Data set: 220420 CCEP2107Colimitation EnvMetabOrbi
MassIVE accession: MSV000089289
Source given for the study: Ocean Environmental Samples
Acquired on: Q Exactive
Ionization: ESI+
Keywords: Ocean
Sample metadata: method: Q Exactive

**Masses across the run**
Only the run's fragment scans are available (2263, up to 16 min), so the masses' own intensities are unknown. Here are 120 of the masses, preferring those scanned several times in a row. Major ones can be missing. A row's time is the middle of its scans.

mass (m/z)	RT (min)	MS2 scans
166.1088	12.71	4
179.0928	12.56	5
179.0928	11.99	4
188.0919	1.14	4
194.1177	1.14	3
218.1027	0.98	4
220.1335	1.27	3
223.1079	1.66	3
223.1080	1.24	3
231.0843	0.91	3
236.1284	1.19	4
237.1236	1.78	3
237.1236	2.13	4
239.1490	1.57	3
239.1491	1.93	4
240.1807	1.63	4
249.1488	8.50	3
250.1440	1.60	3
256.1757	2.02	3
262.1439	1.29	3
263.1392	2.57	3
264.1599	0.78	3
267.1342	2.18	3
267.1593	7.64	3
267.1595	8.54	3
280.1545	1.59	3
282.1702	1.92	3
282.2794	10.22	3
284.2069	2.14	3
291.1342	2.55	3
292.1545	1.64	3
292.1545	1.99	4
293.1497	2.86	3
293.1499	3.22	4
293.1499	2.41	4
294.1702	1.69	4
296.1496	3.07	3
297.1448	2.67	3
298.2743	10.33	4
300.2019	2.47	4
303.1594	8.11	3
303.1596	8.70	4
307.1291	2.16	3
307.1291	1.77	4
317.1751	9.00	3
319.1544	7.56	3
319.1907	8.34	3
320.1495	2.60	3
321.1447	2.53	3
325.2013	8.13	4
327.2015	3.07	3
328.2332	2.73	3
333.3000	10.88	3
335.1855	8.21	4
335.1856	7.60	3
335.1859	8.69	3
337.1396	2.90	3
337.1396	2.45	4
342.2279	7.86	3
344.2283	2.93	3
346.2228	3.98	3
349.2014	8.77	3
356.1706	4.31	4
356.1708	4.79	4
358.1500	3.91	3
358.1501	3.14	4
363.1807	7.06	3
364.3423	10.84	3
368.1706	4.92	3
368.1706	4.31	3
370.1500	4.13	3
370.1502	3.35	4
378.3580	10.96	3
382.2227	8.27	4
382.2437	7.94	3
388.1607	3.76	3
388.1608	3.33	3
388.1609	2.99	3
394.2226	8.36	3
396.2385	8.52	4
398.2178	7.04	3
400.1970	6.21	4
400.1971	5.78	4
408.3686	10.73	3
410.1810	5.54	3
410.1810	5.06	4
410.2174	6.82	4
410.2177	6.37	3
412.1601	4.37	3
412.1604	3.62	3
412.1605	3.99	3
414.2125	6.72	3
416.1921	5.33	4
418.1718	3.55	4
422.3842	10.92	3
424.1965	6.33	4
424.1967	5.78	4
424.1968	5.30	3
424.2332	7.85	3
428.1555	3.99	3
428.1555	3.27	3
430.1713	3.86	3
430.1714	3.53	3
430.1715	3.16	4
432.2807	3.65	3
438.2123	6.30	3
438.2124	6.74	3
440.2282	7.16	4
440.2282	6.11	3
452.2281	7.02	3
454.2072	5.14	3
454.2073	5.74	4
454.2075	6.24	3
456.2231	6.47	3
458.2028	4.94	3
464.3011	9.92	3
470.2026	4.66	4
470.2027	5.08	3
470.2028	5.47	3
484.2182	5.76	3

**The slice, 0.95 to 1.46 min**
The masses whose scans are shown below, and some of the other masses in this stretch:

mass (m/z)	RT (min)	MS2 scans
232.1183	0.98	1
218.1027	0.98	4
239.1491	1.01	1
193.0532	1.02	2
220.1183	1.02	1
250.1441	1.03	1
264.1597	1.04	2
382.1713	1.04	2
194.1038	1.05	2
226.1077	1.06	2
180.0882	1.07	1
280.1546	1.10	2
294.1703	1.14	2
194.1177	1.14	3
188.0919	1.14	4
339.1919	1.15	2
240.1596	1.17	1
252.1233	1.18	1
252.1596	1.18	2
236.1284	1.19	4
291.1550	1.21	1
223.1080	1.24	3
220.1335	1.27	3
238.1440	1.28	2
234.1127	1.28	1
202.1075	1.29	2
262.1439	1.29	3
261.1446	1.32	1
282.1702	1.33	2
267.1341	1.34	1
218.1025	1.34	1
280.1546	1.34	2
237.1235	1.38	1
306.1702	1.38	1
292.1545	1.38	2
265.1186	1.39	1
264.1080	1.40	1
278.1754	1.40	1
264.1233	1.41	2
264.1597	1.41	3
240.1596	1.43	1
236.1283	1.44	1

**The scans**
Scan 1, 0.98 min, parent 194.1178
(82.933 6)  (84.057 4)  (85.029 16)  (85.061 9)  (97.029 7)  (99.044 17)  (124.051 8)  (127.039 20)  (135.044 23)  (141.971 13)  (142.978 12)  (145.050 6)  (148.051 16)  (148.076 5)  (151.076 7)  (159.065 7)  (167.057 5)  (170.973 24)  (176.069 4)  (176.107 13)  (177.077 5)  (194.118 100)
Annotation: Neutral losses: H2O to 176.107, C2H6O to 148.076, C3H9N to 135.044. Low-mass fragments fit 124.051 C5H6N3O+, 99.044 C5H7O2+, 97.029 C5H5O2+, 85.029 C4H5O2+.

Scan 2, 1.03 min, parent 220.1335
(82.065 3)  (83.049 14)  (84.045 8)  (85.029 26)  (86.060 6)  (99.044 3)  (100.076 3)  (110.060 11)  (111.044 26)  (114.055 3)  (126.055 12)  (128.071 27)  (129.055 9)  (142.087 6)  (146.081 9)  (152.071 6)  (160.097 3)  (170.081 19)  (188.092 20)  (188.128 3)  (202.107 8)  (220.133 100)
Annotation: Likely formula C13H17NO2 ([M+H]+, ion C13H18NO2+). (p = 0.79).
Fragment ions: 82.065 C5H8N+ loss of C8H10O2; 83.049 C5H7O+ loss of C8H11NO; 84.045 C4H6NO+ loss of C9H12O; 85.029 C4H5O2+ loss of C9H13N; 86.060 C4H8NO+ loss of C9H10O; 99.044 C5H7O2+ loss of C8H11N; 100.076 C5H10NO+ loss of C8H8O; 110.060 C6H8NO+ loss of C7H10O; 111.044 C6H7O2+ loss of C7H11N; 114.055 C5H8NO2+ loss of C8H10; 126.055 C6H8NO2+ loss of C7H10; 128.071 C6H10NO2+ loss of C7H8; 142.087 C7H12NO2+ loss of C6H6; 152.071 C8H10NO2+ loss of C5H8; 220.133 C13H18NO2+ precursor

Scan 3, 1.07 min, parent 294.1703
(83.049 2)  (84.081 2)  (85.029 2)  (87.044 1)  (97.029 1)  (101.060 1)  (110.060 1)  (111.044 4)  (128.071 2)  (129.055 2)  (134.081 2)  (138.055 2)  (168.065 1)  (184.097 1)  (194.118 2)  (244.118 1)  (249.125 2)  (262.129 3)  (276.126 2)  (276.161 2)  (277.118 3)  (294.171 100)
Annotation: Tentative composition C16H24NO4+. (p = 0.75).
Fragment ions: 83.049 C5H7O+; 84.081 C5H10N+; 85.029 C4H5O2+; 87.044 C4H7O2+; 97.029 C5H5O2+ loss of C11H19NO2; 101.060 C5H9O2+ loss of C11H15NO2; 110.060 C6H8NO+ loss of C10H16O3; 111.044 C6H7O2+ loss of C10H17NO2; 128.071 C6H10NO2+ loss of C10H14O2; 129.055 C6H9O3+ loss of C10H15NO; 134.081 C5H12NO3+ loss of C11H12O; 138.055 C7H8NO2+ loss of C9H16O2; 168.065 C8H10NO3+ loss of C8H14O; 184.097 C9H14NO3+ loss of C7H10O; 194.118 C11H16NO2+ loss of C5H8O2; 294.171 C16H24NO4+ precursor

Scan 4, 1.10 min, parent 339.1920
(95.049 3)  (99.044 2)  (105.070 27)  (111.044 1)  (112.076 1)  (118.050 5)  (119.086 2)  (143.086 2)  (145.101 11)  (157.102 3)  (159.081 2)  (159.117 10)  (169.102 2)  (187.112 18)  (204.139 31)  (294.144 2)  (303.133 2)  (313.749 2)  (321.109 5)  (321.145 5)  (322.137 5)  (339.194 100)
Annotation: Candidate ion formulas, none certain: C17H27N2O5+ 0.87. Top candidate: [M+H]+ of C17H26N2O5. Under C17H27N2O5+: fragment formulas: 204.139 C13H18NO+, 187.112 C13H15O+, 169.102 C13H13+, 159.117 C12H15+, 159.081 C11H11O+, 157.102 C12H13+, 145.101 C11H13+, 143.086 C11H11+, 119.086 C9H11+, 118.050 C4H8NO3+, 112.076 C6H10NO+, 111.044 C6H7O2+, 105.070 C8H9+, 99.044 C5H7O2+, 95.049 C6H7O+.

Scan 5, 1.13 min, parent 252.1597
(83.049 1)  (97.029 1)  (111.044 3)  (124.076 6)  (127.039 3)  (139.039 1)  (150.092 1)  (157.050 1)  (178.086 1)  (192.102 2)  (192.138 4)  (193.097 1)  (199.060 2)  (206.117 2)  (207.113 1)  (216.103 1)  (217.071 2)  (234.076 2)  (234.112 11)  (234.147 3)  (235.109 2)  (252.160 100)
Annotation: Tentative composition C14H22NO3+.

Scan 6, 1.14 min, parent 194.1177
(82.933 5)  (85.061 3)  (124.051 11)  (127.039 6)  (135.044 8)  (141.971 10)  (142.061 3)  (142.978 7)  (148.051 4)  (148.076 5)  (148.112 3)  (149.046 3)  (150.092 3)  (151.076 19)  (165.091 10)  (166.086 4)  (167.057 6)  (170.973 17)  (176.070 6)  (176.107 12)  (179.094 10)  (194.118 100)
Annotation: Composition C11H16NO2+; not identified further. This scan alone may not settle the call.

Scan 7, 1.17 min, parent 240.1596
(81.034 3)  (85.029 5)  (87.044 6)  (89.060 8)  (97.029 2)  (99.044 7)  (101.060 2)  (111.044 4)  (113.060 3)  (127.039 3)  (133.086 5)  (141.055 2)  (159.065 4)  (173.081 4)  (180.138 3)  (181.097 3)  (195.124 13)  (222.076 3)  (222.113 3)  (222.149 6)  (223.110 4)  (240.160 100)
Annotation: Tentative composition C13H22NO3+. (p = 0.82).
Fragment ions: 81.034 C5H5O+ loss of C8H17NO2; 85.029 C4H5O2+ loss of C9H17NO; 87.044 C4H7O2+ loss of C9H15NO; 97.029 C5H5O2+ loss of C8H17NO; 99.044 C5H7O2+ loss of C8H15NO; 101.060 C5H9O2+ loss of C8H13NO; 111.044 C6H7O2+ loss of C7H15NO; 113.060 C6H9O2+ loss of C7H13NO; 127.039 C6H7O3+ loss of C7H15N; 141.055 C7H9O3+ loss of C6H13N; 180.138 C11H18NO+ loss of C2H4O2; 222.149 C13H20NO2+ loss of H2O; 240.160 C13H22NO3+ precursor

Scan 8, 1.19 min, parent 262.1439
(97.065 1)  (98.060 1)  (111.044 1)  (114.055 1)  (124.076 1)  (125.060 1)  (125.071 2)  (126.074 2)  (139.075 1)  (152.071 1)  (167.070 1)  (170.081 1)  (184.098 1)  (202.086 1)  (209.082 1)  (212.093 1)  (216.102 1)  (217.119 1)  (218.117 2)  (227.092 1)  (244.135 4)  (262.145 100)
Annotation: Composition C15H20NO3+; not identified further. (p = 0.97).
Fragment ions: 97.065 C6H9O+ loss of C9H11NO2; 98.060 C5H8NO+ loss of C10H12O2; 111.044 C6H7O2+ loss of C9H13NO; 114.055 C5H8NO2+ loss of C10H12O; 124.076 C7H10NO+ loss of C8H10O2; 125.060 C7H9O2+ loss of C8H11NO; 139.075 C8H11O2+ loss of C7H9NO; 152.071 C8H10NO2+ loss of C7H10O; 167.070 C9H11O3+ loss of C6H9N; 170.081 C8H12NO3+ loss of C7H8; 184.098 C9H14NO3+ loss of C6H6; 202.086 C12H12NO2+ loss of C3H8O; 216.102 C13H14NO2+ loss of C2H6O; 218.117 C13H16NO2+ loss of C2H4O; 262.145 C15H20NO3+ precursor

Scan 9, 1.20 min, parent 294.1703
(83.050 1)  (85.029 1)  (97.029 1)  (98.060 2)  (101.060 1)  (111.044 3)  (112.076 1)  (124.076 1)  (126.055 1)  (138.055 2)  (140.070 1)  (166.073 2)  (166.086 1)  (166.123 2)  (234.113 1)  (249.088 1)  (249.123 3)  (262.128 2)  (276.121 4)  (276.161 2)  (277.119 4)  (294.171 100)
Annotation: Tentative composition C16H24NO4+. (p = 0.81).
Fragment ions: 83.050 C5H7O+; 85.029 C4H5O2+; 97.029 C5H5O2+ loss of C11H19NO2; 98.060 C5H8NO+ loss of C11H16O3; 101.060 C5H9O2+ loss of C11H15NO2; 111.044 C6H7O2+ loss of C10H17NO2; 112.076 C6H10NO+ loss of C10H14O3; 124.076 C7H10NO+ loss of C9H14O3; 126.055 C6H8NO2+ loss of C10H16O2; 138.055 C7H8NO2+ loss of C9H16O2; 140.070 C7H10NO2+ loss of C9H14O2; 166.086 C9H12NO2+ loss of C7H12O2; 166.123 C10H16NO+ loss of C6H8O3; 234.113 C13H16NO3+ loss of C3H8O; 294.171 C16H24NO4+ precursor

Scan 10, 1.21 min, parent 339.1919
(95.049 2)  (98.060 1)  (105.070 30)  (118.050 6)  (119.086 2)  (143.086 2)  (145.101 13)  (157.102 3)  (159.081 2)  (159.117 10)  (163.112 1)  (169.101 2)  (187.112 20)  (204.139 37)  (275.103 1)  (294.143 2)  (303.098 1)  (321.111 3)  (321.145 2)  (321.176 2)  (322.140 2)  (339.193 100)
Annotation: Candidate ion formulas, none certain: C17H27N2O5+ 0.43. Low-mass fragments fit 169.101 C13H13+, 159.117 C12H15+, 157.102 C12H13+, 145.101 C11H13+, 143.086 C11H11+, 118.050 C4H8NO3+, 105.070 C8H9+, 95.049 C6H7O+.

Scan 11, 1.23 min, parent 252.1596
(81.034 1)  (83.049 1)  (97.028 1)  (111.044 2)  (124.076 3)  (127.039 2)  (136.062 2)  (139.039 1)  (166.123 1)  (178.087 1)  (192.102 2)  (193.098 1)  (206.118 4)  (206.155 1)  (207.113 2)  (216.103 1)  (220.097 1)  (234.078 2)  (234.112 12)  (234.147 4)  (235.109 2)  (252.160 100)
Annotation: Tentative composition C14H22NO3+.

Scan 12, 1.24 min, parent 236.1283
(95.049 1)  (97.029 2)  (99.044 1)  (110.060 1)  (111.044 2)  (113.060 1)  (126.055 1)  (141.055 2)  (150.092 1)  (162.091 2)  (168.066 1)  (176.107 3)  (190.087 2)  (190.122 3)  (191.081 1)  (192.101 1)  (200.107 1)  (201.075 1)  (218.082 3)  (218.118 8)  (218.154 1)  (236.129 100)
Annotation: Likely formula C13H17NO3 ([M+H]+, ion C13H18NO3+). (p = 0.85).
Fragment ions: 95.049 C6H7O+ loss of C7H11NO2; 97.029 C5H5O2+ loss of C8H13NO; 99.044 C5H7O2+ loss of C8H11NO; 110.060 C6H8NO+ loss of C7H10O2; 111.044 C6H7O2+ loss of C7H11NO; 113.060 C6H9O2+ loss of C7H9NO; 126.055 C6H8NO2+ loss of C7H10O; 141.055 C7H9O3+ loss of C6H9N; 150.092 C9H12NO+ loss of C4H6O2; 162.091 C10H12NO+ loss of C3H6O2; 168.066 C8H10NO3+ loss of C5H8; 176.107 C11H14NO+ loss of C2H4O2; 190.087 C11H12NO2+ loss of C2H6O; 190.122 C12H16NO+ loss of CH2O2; 192.101 C11H14NO2+ loss of C2H4O; 200.107 C13H14NO+ loss of 2 H2O; 218.118 C13H16NO2+ loss of H2O; 236.129 C13H18NO3+ precursor

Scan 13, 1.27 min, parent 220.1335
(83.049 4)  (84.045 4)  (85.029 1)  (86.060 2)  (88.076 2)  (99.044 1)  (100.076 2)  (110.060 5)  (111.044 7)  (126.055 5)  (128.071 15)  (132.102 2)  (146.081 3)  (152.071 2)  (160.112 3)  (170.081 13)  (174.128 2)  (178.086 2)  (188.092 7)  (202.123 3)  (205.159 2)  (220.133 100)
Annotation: Likely formula C13H17NO2 ([M+H]+, ion C13H18NO2+). (p = 0.79).
Fragment ions: 83.049 C5H7O+ loss of C8H11NO; 84.045 C4H6NO+ loss of C9H12O; 85.029 C4H5O2+ loss of C9H13N; 86.060 C4H8NO+ loss of C9H10O; 88.076 C4H10NO+ loss of C9H8O; 99.044 C5H7O2+ loss of C8H11N; 100.076 C5H10NO+ loss of C8H8O; 110.060 C6H8NO+ loss of C7H10O; 111.044 C6H7O2+ loss of C7H11N; 126.055 C6H8NO2+ loss of C7H10; 128.071 C6H10NO2+ loss of C7H8; 132.102 C6H14NO2+ loss of C7H4; 152.071 C8H10NO2+ loss of C5H8; 160.112 C11H14N+ loss of C2H4O2; 174.128 C12H16N+ loss of CH2O2; 178.086 C10H12NO2+ loss of C3H6; 202.123 C13H16NO+ loss of H2O; 220.133 C13H18NO2+ precursor

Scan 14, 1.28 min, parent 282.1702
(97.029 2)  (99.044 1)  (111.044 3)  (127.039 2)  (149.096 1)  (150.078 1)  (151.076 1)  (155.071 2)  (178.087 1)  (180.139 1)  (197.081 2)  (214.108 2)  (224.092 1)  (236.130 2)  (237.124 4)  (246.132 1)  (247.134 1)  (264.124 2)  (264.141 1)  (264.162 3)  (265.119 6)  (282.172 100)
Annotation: Composition C15H24NO4+; not identified further. (p = 0.91).
Fragment ions: 97.029 C5H5O2+ loss of C10H19NO2; 99.044 C5H7O2+ loss of C10H17NO2; 111.044 C6H7O2+ loss of C9H17NO2; 127.039 C6H7O3+ loss of C9H17NO; 149.096 C10H13O+ loss of C5H11NO3; 151.076 C9H11O2+ loss of C6H13NO2; 155.071 C8H11O3+ loss of C7H13NO; 178.087 C10H12NO2+ loss of C5H12O2; 180.139 C11H18NO+ loss of C4H6O3; 197.081 C10H13O4+ loss of C5H11N; 214.108 C10H16NO4+ loss of C5H8; 224.092 C11H14NO4+ loss of C4H10; 247.134 C15H19O3+ loss of H2O + NH3; 282.172 C15H24NO4+ precursor

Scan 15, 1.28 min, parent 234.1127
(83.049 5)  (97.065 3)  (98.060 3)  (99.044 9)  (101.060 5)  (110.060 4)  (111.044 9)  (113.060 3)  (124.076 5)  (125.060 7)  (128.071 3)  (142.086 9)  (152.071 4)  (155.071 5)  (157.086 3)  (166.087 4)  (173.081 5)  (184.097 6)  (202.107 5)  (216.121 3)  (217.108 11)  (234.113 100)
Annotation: Composition C13H16NO3+; not identified further. (p = 1.00).
Fragment ions: 83.049 C5H7O+ loss of C8H9NO2; 97.065 C6H9O+ loss of C7H7NO2; 98.060 C5H8NO+ loss of C8H8O2; 99.044 C5H7O2+ loss of C8H9NO; 101.060 C5H9O2+ loss of C8H7NO; 110.060 C6H8NO+ loss of C7H8O2; 111.044 C6H7O2+ loss of C7H9NO; 113.060 C6H9O2+ loss of C7H7NO; 124.076 C7H10NO+ loss of C6H6O2; 125.060 C7H9O2+ loss of C6H7NO; 128.071 C6H10NO2+ loss of C7H6O; 142.086 C7H12NO2+ loss of C6H4O; 152.071 C8H10NO2+ loss of C5H6O; 155.071 C8H11O3+ loss of C5H5N; 157.086 C8H13O3+ loss of C5H3N; 166.087 C9H12NO2+ loss of C4H4O; 184.097 C9H14NO3+ loss of C4H2; 234.113 C13H16NO3+ precursor

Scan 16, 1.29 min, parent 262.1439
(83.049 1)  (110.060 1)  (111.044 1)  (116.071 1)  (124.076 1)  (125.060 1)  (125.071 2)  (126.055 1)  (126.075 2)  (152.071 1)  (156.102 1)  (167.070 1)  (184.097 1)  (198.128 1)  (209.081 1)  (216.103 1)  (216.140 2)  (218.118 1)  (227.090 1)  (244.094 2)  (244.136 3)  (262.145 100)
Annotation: Likely formula C15H19NO3 ([M+H]+, ion C15H20NO3+). (p = 0.73).
Fragment ions: 83.049 C5H7O+ loss of C10H13NO2; 110.060 C6H8NO+ loss of C9H12O2; 111.044 C6H7O2+ loss of C9H13NO; 116.071 C5H10NO2+ loss of C10H10O; 124.076 C7H10NO+ loss of C8H10O2; 125.060 C7H9O2+ loss of C8H11NO; 126.055 C6H8NO2+ loss of C9H12O; 152.071 C8H10NO2+ loss of C7H10O; 156.102 C8H14NO2+ loss of C7H6O; 167.070 C9H11O3+ loss of C6H9N; 184.097 C9H14NO3+ loss of C6H6; 198.128 C14H16N+ loss of CH2O2 + H2O; 216.103 C13H14NO2+ loss of C2H6O; 218.118 C13H16NO2+ loss of C2H4O; 262.145 C15H20NO3+ precursor

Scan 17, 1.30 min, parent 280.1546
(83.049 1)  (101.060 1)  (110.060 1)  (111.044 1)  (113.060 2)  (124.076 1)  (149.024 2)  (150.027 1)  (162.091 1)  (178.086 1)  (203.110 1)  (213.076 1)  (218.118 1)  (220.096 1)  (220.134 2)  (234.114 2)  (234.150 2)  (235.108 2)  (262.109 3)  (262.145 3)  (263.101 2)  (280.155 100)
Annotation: Tentative composition C15H22NO4+. (p = 0.84).
Fragment ions: 83.049 C5H7O+ loss of C10H15NO3; 101.060 C5H9O2+ loss of C10H13NO2; 110.060 C6H8NO+ loss of C9H14O3; 111.044 C6H7O2+ loss of C9H15NO2; 113.060 C6H9O2+ loss of C9H13NO2; 124.076 C7H10NO+ loss of C8H12O3; 149.024 C8H5O3+ loss of C7H17NO; 162.091 C10H12NO+ loss of C5H10O3; 178.086 C10H12NO2+ loss of C5H10O2; 218.118 C13H16NO2+ loss of C2H6O2; 220.096 C12H14NO3+ loss of C3H8O; 220.134 C13H18NO2+ loss of C2H4O2; 280.155 C15H22NO4+ precursor

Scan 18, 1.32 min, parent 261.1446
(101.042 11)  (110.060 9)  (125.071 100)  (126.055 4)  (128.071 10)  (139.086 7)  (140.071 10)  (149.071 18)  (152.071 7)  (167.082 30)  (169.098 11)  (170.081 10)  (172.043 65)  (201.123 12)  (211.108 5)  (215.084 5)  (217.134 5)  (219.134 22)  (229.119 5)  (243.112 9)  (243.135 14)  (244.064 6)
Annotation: Likely formula C11H20N2O5 ([M+H]+, ion C11H21N2O5+). (p = 0.89).
Fragment ions: 110.060 C6H8NO+ loss of C5H13NO4; 125.071 C6H9N2O+ loss of C5H12O4; 126.055 C6H8NO2+ loss of C5H13NO3; 128.071 C6H10NO2+ loss of C5H11NO3; 139.086 C7H11N2O+ loss of C4H10O4; 140.071 C7H10NO2+ loss of C4H11NO3; 149.071 C8H9N2O+; 152.071 C8H10NO2+; 167.082 C8H11N2O2+; 169.098 C8H13N2O2+ loss of C3H8O3; 170.081 C8H12NO3+ loss of C3H9NO2; 201.123 C9H17N2O3+ loss of C2H4O2; 211.108 C10H15N2O3+; 219.134 C9H19N2O4+ loss of C2H2O; 229.119 C10H17N2O4+ loss of CH4O

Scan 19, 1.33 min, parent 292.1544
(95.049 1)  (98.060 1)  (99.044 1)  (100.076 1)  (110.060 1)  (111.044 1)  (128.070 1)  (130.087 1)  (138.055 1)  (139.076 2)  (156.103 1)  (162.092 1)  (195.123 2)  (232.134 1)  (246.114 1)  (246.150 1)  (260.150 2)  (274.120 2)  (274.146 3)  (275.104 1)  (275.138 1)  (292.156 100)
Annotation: Likely formula C16H21NO4 ([M+H]+, ion C16H22NO4+). (p = 0.71).
Fragment ions: 95.049 C6H7O+ loss of C10H15NO3; 98.060 C5H8NO+ loss of C11H14O3; 99.044 C5H7O2+ loss of C11H15NO2; 100.076 C5H10NO+ loss of C11H12O3; 110.060 C6H8NO+ loss of C10H14O3; 111.044 C6H7O2+ loss of C10H15NO2; 128.070 C6H10NO2+ loss of C10H12O2; 130.087 C6H12NO2+ loss of C10H10O2; 138.055 C7H8NO2+ loss of C9H14O2; 139.076 C8H11O2+ loss of C8H11NO2; 156.103 C8H14NO2+ loss of C8H8O2; 162.092 C10H12NO+ loss of C6H10O3; 232.134 C14H18NO2+ loss of C2H4O2; 246.114 C14H16NO3+ loss of C2H6O; 246.150 C15H20NO2+ loss of CH2O2; 274.120 C16H18O4+•; 292.156 C16H22NO4+ precursor

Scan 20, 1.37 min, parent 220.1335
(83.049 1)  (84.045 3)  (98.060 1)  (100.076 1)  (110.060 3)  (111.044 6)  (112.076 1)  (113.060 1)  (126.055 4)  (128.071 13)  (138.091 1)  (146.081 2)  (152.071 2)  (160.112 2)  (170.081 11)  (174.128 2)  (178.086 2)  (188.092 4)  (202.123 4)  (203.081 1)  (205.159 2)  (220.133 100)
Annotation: Likely formula C13H17NO2 ([M+H]+, ion C13H18NO2+). (p = 0.78).
Fragment ions: 83.049 C5H7O+ loss of C8H11NO; 84.045 C4H6NO+ loss of C9H12O; 98.060 C5H8NO+ loss of C8H10O; 100.076 C5H10NO+ loss of C8H8O; 110.060 C6H8NO+ loss of C7H10O; 111.044 C6H7O2+ loss of C7H11N; 112.076 C6H10NO+ loss of C7H8O; 113.060 C6H9O2+ loss of C7H9N; 126.055 C6H8NO2+ loss of C7H10; 128.071 C6H10NO2+ loss of C7H8; 138.091 C8H12NO+ loss of C5H6O; 152.071 C8H10NO2+ loss of C5H8; 160.112 C11H14N+ loss of C2H4O2; 174.128 C12H16N+ loss of CH2O2; 178.086 C10H12NO2+ loss of C3H6; 202.123 C13H16NO+ loss of H2O; 220.133 C13H18NO2+ precursor

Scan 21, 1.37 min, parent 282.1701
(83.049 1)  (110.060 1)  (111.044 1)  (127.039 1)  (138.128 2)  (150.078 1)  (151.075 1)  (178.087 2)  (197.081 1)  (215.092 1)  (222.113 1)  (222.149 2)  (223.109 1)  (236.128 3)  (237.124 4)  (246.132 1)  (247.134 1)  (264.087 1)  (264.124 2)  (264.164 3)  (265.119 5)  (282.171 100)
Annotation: Likely formula C15H23NO4 ([M+H]+, ion C15H24NO4+). (p = 0.81).
Fragment ions: 83.049 C5H7O+ loss of C10H17NO3; 110.060 C6H8NO+ loss of C9H16O3; 111.044 C6H7O2+ loss of C9H17NO2; 127.039 C6H7O3+ loss of C9H17NO; 138.128 C9H16N+ loss of C6H8O4; 151.075 C9H11O2+ loss of C6H13NO2; 178.087 C10H12NO2+ loss of C5H12O2; 197.081 C10H13O4+ loss of C5H11N; 222.113 C12H16NO3+ loss of C3H8O; 222.149 C13H20NO2+ loss of C2H4O2; 236.128 C13H18NO3+ loss of C2H6O; 247.134 C15H19O3+ loss of H2O + NH3; 282.171 C15H24NO4+ precursor

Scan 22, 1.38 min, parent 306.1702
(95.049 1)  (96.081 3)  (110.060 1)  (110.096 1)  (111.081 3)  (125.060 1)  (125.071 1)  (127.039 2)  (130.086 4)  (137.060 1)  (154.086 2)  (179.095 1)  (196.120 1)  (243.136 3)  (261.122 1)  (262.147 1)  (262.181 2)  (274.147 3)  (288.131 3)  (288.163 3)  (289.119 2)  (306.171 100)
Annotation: Likely formula C17H23NO4 ([M+H]+, ion C17H24NO4+). (p = 0.73).
Fragment ions: 95.049 C6H7O+; 96.081 C6H10N+; 110.060 C6H8NO+ loss of C11H16O3; 110.096 C7H12N+ loss of C10H12O4; 111.081 C7H11O+ loss of C10H13NO3; 125.060 C7H9O2+ loss of C10H15NO2; 127.039 C6H7O3+ loss of C11H17NO; 130.086 C6H12NO2+ loss of C11H12O2; 137.060 C8H9O2+ loss of C9H15NO2; 154.086 C8H12NO2+ loss of C9H12O2; 179.095 C10H13NO2+•; 262.181 C16H24NO2+ loss of CO2; 306.171 C17H24NO4+ precursor

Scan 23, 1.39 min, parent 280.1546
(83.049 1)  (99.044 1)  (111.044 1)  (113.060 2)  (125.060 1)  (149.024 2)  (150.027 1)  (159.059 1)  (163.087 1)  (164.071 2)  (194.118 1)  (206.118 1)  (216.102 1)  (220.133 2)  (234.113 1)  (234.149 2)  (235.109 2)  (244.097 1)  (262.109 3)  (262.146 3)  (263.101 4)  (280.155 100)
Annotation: Tentative composition C15H22NO4+. (p = 0.90).
Fragment ions: 83.049 C5H7O+ loss of C10H15NO3; 99.044 C5H7O2+ loss of C10H15NO2; 111.044 C6H7O2+ loss of C9H15NO2; 113.060 C6H9O2+ loss of C9H13NO2; 125.060 C7H9O2+ loss of C8H13NO2; 149.024 C8H5O3+ loss of C7H17NO; 164.071 C9H10NO2+ loss of C6H12O2; 194.118 C11H16NO2+ loss of C4H6O2; 206.118 C12H16NO2+ loss of C3H6O2; 216.102 C13H14NO2+; 220.133 C13H18NO2+ loss of C2H4O2; 234.113 C13H16NO3+ loss of C2H6O; 234.149 C14H20NO2+ loss of CH2O2; 280.155 C15H22NO4+ precursor

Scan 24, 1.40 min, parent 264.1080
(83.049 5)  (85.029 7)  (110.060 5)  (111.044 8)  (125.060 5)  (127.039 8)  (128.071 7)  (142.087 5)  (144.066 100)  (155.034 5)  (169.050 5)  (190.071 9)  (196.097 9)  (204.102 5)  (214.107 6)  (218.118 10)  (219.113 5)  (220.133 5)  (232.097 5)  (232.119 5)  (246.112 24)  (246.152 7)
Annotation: Likely formula C10H17NO7 ([M+H]+, ion C10H18NO7+). (p = 0.82).
Fragment ions: 83.049 C5H7O+ loss of C5H11NO6; 85.029 C4H5O2+ loss of C6H13NO5; 110.060 C6H8NO+ loss of C4H10O6; 111.044 C6H7O2+ loss of C4H11NO5; 125.060 C7H9O2+ loss of C3H9NO5; 127.039 C6H7O3+ loss of C4H11NO4; 128.071 C6H10NO2+ loss of C4H8O5; 142.087 C7H12NO2+ loss of C3H6O5; 144.066 C6H10NO3+ loss of C4H8O4; 155.034 C7H7O4+; 169.050 C8H9O4+; 190.071 C7H12NO5+ loss of C3H6O2

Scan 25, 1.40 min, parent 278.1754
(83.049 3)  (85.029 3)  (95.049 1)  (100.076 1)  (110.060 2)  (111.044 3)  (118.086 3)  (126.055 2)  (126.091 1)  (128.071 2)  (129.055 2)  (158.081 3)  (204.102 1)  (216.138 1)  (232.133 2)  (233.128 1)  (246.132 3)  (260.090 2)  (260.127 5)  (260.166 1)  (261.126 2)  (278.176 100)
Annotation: Tentative composition C16H24NO3+. (p = 0.63).
Fragment ions: 83.049 C5H7O+ loss of C11H17NO2; 85.029 C4H5O2+ loss of C12H19NO; 95.049 C6H7O+ loss of C10H17NO2; 100.076 C5H10NO+ loss of C11H14O2; 110.060 C6H8NO+ loss of C10H16O2; 111.044 C6H7O2+ loss of C10H17NO; 118.086 C5H12NO2+ loss of C11H12O; 126.055 C6H8NO2+ loss of C10H16O; 126.091 C7H12NO+ loss of C9H12O2; 128.071 C6H10NO2+ loss of C10H14O; 129.055 C6H9O3+ loss of C10H15N; 158.081 C7H12NO3+ loss of C9H12; 204.102 C12H14NO2+ loss of C4H10O; 216.138 C14H18NO+ loss of C2H6O2; 232.133 C14H18NO2+ loss of C2H6O; 278.176 C16H24NO3+ precursor

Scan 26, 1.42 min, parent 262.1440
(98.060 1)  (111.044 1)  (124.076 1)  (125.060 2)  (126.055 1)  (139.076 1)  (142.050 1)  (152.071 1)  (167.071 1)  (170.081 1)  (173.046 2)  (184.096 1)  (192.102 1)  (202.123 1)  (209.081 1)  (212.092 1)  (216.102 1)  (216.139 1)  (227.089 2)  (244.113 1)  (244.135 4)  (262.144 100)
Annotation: Tentative composition C15H20NO3+. (p = 0.86).
Fragment ions: 98.060 C5H8NO+ loss of C10H12O2; 111.044 C6H7O2+ loss of C9H13NO; 124.076 C7H10NO+ loss of C8H10O2; 125.060 C7H9O2+ loss of C8H11NO; 126.055 C6H8NO2+ loss of C9H12O; 139.076 C8H11O2+ loss of C7H9NO; 142.050 C6H8NO3+ loss of C9H12; 152.071 C8H10NO2+ loss of C7H10O; 167.071 C9H11O3+ loss of C6H9N; 170.081 C8H12NO3+ loss of C7H8; 184.096 C9H14NO3+ loss of C6H6; 192.102 C11H14NO2+ loss of C4H6O; 202.123 C13H16NO+ loss of C2H4O2; 216.102 C13H14NO2+ loss of C2H6O; 216.139 C14H18NO+ loss of CH2O2; 262.144 C15H20NO3+ precursor

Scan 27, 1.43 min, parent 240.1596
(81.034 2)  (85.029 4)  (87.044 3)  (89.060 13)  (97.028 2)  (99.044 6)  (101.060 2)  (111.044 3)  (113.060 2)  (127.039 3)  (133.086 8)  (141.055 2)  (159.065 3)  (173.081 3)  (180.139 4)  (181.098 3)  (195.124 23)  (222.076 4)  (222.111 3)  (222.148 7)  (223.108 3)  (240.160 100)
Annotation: Tentative composition C13H22NO3+. This scan alone may not settle the call. (p = 0.86).
Fragment ions: 81.034 C5H5O+ loss of C8H17NO2; 85.029 C4H5O2+ loss of C9H17NO; 87.044 C4H7O2+ loss of C9H15NO; 97.028 C5H5O2+ loss of C8H17NO; 99.044 C5H7O2+ loss of C8H15NO; 101.060 C5H9O2+ loss of C8H13NO; 111.044 C6H7O2+ loss of C7H15NO; 113.060 C6H9O2+ loss of C7H13NO; 127.039 C6H7O3+ loss of C7H15N; 141.055 C7H9O3+ loss of C6H13N; 180.139 C11H18NO+ loss of C2H4O2; 222.148 C13H20NO2+ loss of H2O; 240.160 C13H22NO3+ precursor

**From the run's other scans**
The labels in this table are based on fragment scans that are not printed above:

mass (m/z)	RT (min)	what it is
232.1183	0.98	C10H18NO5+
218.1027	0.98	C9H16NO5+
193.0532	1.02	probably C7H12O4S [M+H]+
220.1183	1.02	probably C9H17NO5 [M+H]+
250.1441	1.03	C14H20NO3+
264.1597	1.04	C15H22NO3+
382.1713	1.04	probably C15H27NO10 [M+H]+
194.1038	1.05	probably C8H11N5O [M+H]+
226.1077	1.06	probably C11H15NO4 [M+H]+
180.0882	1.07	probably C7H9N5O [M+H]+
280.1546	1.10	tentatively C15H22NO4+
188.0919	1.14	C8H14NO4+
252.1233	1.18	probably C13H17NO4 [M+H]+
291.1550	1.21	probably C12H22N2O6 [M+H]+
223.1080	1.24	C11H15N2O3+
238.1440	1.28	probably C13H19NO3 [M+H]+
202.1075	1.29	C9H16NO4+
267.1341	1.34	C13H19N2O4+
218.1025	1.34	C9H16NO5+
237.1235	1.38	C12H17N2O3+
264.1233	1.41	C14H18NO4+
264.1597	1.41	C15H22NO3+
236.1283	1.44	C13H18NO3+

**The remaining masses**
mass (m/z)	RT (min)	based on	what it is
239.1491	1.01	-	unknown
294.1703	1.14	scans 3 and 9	tentatively C16H24NO4+
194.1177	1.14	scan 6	probably C11H16NO2+
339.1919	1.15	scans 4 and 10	unknown
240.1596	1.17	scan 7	tentatively C13H22NO3+
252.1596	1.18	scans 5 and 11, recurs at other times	tentatively C14H22NO3+ (perhaps background, or a peak's tail)
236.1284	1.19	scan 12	probably C13H17NO3 [M+H]+
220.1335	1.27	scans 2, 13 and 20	probably C13H17NO2 [M+H]+
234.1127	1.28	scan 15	C13H16NO3+
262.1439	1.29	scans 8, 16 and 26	probably C15H19NO3 [M+H]+
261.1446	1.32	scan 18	probably C11H20N2O5 [M+H]+
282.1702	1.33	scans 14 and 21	probably C15H23NO4 [M+H]+
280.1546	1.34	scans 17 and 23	tentatively C15H22NO4+
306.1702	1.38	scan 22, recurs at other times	probably C17H23NO4 [M+H]+ (perhaps background, or a peak's tail)
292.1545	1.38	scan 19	probably C16H21NO4 [M+H]+
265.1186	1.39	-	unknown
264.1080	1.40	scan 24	probably C10H17NO7 [M+H]+
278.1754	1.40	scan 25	tentatively C16H24NO3+
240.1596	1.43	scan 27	tentatively C13H22NO3+